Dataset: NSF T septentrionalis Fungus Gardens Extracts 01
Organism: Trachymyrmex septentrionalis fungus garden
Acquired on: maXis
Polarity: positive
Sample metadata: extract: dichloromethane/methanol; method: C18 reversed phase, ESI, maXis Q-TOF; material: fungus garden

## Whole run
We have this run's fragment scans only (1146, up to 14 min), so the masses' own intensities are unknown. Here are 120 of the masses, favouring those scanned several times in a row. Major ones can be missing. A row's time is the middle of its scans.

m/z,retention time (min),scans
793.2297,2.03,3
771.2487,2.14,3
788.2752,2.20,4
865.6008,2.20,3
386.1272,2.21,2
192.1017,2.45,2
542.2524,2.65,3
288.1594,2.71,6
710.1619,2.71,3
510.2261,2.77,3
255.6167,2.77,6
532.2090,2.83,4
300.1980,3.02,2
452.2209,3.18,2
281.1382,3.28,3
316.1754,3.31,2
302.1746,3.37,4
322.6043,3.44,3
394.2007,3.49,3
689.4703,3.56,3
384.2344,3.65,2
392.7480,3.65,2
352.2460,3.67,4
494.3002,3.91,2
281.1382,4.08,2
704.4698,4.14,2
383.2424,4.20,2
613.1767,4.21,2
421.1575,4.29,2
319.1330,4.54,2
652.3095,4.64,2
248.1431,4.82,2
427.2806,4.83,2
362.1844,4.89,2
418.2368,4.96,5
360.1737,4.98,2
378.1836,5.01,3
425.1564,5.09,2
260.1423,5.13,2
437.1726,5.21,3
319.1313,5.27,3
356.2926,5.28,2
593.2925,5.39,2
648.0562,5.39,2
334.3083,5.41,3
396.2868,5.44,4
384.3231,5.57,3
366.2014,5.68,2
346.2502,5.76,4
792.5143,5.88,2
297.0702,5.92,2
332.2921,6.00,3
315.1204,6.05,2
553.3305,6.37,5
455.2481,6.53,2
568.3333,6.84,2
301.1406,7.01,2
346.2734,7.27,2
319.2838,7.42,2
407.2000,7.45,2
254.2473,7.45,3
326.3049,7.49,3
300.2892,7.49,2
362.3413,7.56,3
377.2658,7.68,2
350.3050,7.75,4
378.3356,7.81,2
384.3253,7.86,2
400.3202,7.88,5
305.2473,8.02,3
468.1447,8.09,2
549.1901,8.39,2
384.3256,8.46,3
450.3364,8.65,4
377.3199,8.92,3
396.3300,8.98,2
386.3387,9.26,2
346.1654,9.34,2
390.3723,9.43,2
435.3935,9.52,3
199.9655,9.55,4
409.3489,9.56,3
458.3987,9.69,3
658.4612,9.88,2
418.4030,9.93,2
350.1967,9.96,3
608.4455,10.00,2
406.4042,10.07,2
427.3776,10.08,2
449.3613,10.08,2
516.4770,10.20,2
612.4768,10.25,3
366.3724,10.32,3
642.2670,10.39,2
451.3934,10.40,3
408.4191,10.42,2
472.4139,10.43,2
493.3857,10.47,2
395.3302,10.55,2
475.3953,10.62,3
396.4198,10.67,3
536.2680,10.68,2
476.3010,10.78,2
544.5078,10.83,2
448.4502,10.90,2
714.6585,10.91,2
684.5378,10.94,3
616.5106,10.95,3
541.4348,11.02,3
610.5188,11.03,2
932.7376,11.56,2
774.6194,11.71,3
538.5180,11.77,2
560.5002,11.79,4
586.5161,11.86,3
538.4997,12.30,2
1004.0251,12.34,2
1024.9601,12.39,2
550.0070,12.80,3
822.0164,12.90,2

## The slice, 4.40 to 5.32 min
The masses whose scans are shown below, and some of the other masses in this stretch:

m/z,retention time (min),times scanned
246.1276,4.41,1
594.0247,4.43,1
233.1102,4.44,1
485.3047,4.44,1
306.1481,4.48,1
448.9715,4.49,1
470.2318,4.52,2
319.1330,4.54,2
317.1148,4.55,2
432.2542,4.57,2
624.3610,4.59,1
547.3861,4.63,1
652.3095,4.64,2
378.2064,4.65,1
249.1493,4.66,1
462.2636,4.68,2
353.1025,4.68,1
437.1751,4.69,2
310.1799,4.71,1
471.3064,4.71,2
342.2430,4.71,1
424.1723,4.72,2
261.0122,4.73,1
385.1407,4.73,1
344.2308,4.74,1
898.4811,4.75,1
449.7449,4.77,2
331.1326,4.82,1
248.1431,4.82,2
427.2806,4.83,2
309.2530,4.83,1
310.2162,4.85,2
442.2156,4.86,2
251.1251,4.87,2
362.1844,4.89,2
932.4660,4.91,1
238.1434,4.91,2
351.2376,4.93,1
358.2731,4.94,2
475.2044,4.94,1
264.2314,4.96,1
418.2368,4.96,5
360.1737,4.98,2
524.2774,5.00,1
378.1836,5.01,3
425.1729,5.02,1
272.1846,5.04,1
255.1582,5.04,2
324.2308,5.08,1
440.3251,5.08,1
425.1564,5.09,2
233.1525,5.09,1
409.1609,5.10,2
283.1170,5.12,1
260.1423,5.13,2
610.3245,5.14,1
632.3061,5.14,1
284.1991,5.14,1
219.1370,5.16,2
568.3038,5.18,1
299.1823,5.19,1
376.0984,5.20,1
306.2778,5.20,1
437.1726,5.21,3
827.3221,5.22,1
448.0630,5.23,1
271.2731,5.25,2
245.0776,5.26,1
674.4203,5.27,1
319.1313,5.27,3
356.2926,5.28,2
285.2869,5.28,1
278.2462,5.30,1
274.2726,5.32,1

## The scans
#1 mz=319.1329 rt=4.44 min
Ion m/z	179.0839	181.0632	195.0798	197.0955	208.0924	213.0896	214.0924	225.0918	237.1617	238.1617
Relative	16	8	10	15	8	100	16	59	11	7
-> Fragments: 225.0918 C15H13O2+, 197.0955 C14H13O+, 195.0798 C14H11O+. Tentative composition C21H19O3+.

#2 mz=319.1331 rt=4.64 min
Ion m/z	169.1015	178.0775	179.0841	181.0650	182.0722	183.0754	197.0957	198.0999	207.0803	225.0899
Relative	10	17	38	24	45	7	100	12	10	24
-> Fragments: 197.0957 C14H13O+, 181.0650 C13H9O+. Ion C21H19O3+, likely [M+H]+ of C21H18O3; structure open.
Candidates for C21H18O3 [M+H]+, with the chance of each:
[4-[1-(4-hydroxyphenyl)-1-phenylethyl]phenyl] formate, CC(c1ccccc1)(c1ccc(O)cc1)c1ccc(OC=O)cc1 (11%)
other (89%)

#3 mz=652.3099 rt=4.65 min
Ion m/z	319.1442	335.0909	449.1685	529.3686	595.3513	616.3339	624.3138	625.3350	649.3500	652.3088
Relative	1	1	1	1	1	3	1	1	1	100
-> Precursor loses CO to 624.3138, HCl to 616.3339.

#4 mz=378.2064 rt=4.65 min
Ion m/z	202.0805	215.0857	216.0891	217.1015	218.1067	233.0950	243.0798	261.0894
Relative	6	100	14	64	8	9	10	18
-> Assigned product ions: 217.1015 C17H13+, 215.0857 C17H11+. Tentative composition C24H28NO3+.

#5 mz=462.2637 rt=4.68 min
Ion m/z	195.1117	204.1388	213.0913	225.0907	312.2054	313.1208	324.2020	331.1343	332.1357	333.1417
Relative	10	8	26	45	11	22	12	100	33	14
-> Fragments: 225.0907 C15H13O2+, 213.0913 C14H13O2+, 204.1388 C13H18NO+. Tentative composition C29H36NO4+.

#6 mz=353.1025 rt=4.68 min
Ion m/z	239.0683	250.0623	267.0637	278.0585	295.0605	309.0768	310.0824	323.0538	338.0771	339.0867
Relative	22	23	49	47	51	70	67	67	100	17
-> Fragments: 323.0538 C18H11O6+, 309.0768 C18H13O5+, 295.0605 C17H11O5+. Tentative composition C20H17O6+.

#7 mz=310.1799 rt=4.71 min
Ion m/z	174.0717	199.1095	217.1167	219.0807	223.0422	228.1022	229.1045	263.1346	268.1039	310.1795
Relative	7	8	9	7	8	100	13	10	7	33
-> Tentative composition C20H24NO2+.

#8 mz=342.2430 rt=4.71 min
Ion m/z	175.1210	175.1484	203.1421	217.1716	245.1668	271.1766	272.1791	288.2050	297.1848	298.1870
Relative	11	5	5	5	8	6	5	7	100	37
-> Assigned product ions: 297.1848 C20H25O2+, 203.1421 C14H19O+, 175.1484 C13H19+. Tentative composition C22H32NO2+.

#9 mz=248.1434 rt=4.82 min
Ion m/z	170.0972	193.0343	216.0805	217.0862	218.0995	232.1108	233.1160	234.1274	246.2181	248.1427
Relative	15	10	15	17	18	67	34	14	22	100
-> Fragments: 232.1108 C17H14N+, 170.0972 C12H12N+. Tentative composition C18H18N+.

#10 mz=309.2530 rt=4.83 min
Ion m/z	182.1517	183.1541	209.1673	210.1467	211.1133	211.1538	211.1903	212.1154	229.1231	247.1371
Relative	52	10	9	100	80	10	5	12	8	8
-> Ion C18H33N2O2+, likely [M+H]+ of C18H32N2O2; structure open. Some main peaks are unassigned, so the spectrum may be mixed.

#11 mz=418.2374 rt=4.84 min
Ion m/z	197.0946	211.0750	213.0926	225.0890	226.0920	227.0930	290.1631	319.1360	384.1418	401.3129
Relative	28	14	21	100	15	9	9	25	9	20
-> Tentative composition C27H32NO3+.

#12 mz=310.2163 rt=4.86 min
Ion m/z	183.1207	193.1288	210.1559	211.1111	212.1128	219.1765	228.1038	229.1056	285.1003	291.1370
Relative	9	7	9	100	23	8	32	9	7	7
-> Tentative composition C21H28NO+.

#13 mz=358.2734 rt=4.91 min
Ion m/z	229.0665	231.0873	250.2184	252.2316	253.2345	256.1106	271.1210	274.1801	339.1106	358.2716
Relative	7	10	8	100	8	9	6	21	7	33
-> Fragments: 274.1801 C17H24NO2+, 252.2316 C16H30NO+. Tentative composition C23H36NO2+.

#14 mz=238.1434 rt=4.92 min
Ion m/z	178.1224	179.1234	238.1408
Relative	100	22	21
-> Tentative composition C13H20NO3+.

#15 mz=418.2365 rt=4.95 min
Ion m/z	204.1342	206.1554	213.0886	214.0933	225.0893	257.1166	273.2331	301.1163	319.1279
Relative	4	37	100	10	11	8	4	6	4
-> Tentative composition C27H32NO3+. Some main peaks are unassigned, so the spectrum may be mixed.

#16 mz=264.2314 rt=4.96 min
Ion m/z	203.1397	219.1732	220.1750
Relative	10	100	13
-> Candidate ion formulas, none certain: C17H30NO+, score 0.15. Precursor loses C2H7N to 219.1732.

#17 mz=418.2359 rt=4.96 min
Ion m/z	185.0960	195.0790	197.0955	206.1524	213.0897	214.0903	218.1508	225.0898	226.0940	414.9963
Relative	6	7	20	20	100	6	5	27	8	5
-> Peaks explained: 225.0898 C15H13O2+, 197.0955 C14H13O+, 185.0960 C13H13O+. Tentative composition C27H32NO3+.

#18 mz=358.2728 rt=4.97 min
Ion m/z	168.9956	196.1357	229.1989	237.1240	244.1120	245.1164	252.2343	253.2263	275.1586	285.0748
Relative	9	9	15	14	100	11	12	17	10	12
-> Tentative composition C23H36NO2+. A better scan would help confirm this. Some main peaks are unassigned, so the spectrum may be mixed.

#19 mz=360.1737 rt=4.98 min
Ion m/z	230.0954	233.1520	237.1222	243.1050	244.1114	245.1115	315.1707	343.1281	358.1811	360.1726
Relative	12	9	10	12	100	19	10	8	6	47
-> Tentative composition C27H22N+. Another ion of the same compound would help confirm this.

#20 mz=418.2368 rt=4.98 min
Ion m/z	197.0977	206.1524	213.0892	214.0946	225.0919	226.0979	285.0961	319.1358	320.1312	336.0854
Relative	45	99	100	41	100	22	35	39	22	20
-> Tentative composition C27H32NO3+. A better scan would help confirm this.

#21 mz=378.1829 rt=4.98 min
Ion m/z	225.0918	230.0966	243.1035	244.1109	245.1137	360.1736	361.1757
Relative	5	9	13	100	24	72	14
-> Assigned product ions: 360.1736 C27H22N+, 244.1109 C18H14N+, 230.0966 C17H12N+. Ion C27H24NO+, likely [M+H]+ of C27H23NO; structure open.

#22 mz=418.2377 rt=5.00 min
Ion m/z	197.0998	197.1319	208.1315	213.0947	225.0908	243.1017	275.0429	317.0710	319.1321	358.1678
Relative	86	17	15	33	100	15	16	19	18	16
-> Tentative composition C27H32NO3+. A better scan would help confirm this. Some main peaks are unassigned, so the spectrum may be mixed.

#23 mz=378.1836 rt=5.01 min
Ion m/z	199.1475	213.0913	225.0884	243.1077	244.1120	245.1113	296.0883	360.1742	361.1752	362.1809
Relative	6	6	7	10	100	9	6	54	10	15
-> Tentative composition C27H24NO+. A better scan would help confirm this.

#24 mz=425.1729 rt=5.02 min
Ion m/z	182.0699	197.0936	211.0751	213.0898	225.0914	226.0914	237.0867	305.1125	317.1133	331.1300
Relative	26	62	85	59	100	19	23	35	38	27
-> Tentative composition C28H25O4+. A better scan would help confirm this.

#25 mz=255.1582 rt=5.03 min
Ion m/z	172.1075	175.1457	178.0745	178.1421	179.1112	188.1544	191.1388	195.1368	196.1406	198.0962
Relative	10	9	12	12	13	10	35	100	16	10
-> Precursor loses C2H4O2 to 195.1368.

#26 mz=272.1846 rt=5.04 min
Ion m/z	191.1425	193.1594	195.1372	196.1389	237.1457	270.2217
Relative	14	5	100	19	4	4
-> Tentative composition C14H26NO4+. A better scan would help confirm this.

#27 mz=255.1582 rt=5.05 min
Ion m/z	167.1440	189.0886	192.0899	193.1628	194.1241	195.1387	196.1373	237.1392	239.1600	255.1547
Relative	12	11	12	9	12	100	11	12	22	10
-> Candidate ion formulas, none certain: C14H23O4+, score 0.22.

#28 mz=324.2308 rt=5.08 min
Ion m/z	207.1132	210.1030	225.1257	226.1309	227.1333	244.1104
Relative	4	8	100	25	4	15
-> Tentative composition C22H30NO+. A better scan would help confirm this.

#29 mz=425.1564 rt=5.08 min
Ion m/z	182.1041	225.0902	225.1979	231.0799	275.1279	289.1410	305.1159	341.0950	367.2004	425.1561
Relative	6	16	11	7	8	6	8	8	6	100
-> Assigned ions: 289.1410 C15H22NaO4+, 275.1279 C16H19O4+, 231.0799 C17H11O+, 225.0902 C15H13O2+. Tentative composition C22H26NaO7+.

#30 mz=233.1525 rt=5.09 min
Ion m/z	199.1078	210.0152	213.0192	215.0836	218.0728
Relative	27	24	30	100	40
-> Tentative composition C15H21O2+. Possibly formed in the source.

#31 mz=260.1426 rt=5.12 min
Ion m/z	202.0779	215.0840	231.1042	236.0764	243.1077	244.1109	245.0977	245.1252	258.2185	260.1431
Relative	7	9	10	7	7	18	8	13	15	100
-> The ion is C19H18N+. A better scan would help confirm this.

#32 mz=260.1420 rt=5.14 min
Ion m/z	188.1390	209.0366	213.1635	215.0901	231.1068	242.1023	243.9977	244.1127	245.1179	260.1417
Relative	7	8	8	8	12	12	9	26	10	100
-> Tentative composition C19H18N+. A better scan would help confirm this.

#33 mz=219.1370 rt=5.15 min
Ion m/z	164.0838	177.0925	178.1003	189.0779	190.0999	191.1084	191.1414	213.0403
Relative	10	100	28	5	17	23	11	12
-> Tentative composition C14H19O2+. This spectrum alone may not be enough to confirm it.

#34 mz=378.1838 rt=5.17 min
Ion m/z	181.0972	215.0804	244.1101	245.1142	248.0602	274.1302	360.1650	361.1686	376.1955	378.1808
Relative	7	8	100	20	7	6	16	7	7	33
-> Tentative composition C27H24NO+. A better scan would help confirm this.

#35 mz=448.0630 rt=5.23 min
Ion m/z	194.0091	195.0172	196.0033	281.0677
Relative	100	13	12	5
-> Candidate ion formulas, none certain: C19H18N3O6S2+, score 0.46.

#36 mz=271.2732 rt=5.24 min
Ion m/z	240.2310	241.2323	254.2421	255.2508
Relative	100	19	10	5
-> Ion C16H35N2O+, likely [M+H]+ of C16H34N2O; structure open. A better scan would help confirm this.
Candidates for C16H34N2O [M+H]+, with the chance of each:
N-[3-(methylamino)propyl]dodecanamide, CCCCCCCCCCCC(=O)NCCCNC (24%)
N-(3-aminopropyl)-N-methyldodecanamide, CCCCCCCCCCCC(=O)N(C)CCCN (5%)
other (71%)

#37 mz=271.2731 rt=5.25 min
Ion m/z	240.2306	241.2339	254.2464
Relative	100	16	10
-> Tentative composition C16H35N2O+. A better scan would help confirm this.

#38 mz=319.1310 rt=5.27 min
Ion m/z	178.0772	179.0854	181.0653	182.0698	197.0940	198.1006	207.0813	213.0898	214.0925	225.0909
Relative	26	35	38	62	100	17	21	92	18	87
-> Tentative composition C21H19O3+. A better scan would help confirm this. Some main peaks are unassigned, so the spectrum may be mixed.

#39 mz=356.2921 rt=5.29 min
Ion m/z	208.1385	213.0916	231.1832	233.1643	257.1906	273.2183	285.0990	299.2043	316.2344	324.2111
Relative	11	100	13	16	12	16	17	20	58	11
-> Tentative composition C22H39NNaO+. Another ion of the same compound would help confirm this. Some main peaks are unassigned, so the spectrum may be mixed.

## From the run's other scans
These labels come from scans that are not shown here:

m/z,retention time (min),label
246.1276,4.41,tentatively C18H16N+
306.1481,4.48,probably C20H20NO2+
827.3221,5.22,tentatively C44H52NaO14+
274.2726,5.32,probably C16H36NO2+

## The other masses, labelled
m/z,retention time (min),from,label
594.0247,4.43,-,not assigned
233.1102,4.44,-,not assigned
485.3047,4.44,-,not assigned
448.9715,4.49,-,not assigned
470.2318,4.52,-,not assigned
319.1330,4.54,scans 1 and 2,probably C21H18O3 [M+H]+
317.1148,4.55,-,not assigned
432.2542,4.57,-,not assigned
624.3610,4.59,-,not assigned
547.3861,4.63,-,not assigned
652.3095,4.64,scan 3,not assigned
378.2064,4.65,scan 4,tentatively C24H28NO3+
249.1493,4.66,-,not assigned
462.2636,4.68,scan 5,tentatively C29H36NO4+
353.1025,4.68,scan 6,tentatively C20H17O6+
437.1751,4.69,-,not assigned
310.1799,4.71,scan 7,tentatively C20H24NO2+
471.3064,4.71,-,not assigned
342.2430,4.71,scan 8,tentatively C22H32NO2+
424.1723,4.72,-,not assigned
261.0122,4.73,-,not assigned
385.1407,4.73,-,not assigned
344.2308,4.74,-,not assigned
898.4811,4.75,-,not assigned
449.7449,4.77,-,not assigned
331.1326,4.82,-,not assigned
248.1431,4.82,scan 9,tentatively C18H18N+
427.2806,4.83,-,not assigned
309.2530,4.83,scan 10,probably C18H32N2O2 [M+H]+ (the spectrum may be mixed)
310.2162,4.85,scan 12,tentatively C21H28NO+
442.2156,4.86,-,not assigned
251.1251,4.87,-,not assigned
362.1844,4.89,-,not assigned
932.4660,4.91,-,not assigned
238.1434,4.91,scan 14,tentatively C13H20NO3+
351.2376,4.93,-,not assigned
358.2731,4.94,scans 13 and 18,tentatively C23H36NO2+
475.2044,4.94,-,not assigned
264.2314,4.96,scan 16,not assigned
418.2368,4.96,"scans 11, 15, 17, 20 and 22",tentatively C27H32NO3+
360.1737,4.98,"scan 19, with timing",probably [M+H-H2O]+ of the molecule that gives 378.1836 (C27H23NO)
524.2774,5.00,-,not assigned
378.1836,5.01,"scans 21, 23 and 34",probably C27H23NO [M+H]+
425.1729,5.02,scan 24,tentatively C28H25O4+
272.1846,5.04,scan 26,tentatively C14H26NO4+
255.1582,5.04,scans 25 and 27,not assigned
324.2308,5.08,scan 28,tentatively C22H30NO+
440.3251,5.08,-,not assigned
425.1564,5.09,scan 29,tentatively C22H26NaO7+
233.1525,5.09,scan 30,tentatively C15H21O2+
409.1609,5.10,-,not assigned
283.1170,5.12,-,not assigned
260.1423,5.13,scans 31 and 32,probably C19H18N+
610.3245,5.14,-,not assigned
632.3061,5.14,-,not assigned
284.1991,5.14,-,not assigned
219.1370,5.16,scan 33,tentatively C14H19O2+
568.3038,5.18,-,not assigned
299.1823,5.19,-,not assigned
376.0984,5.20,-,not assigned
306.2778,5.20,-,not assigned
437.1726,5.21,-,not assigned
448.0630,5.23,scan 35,not assigned
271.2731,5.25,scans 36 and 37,probably C16H34N2O [M+H]+
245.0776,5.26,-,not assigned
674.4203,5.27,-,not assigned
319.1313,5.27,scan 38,tentatively C21H19O3+ (the spectrum may be mixed)
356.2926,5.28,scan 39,tentatively C22H39NNaO+ (the spectrum may be mixed)
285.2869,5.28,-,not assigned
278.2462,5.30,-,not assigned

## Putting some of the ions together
- At 5.01 min, 2 masses probably come from one molecule, C27H23NO: 378.1836 [M+H]+ and 360.1737 [M+H-H2O]+.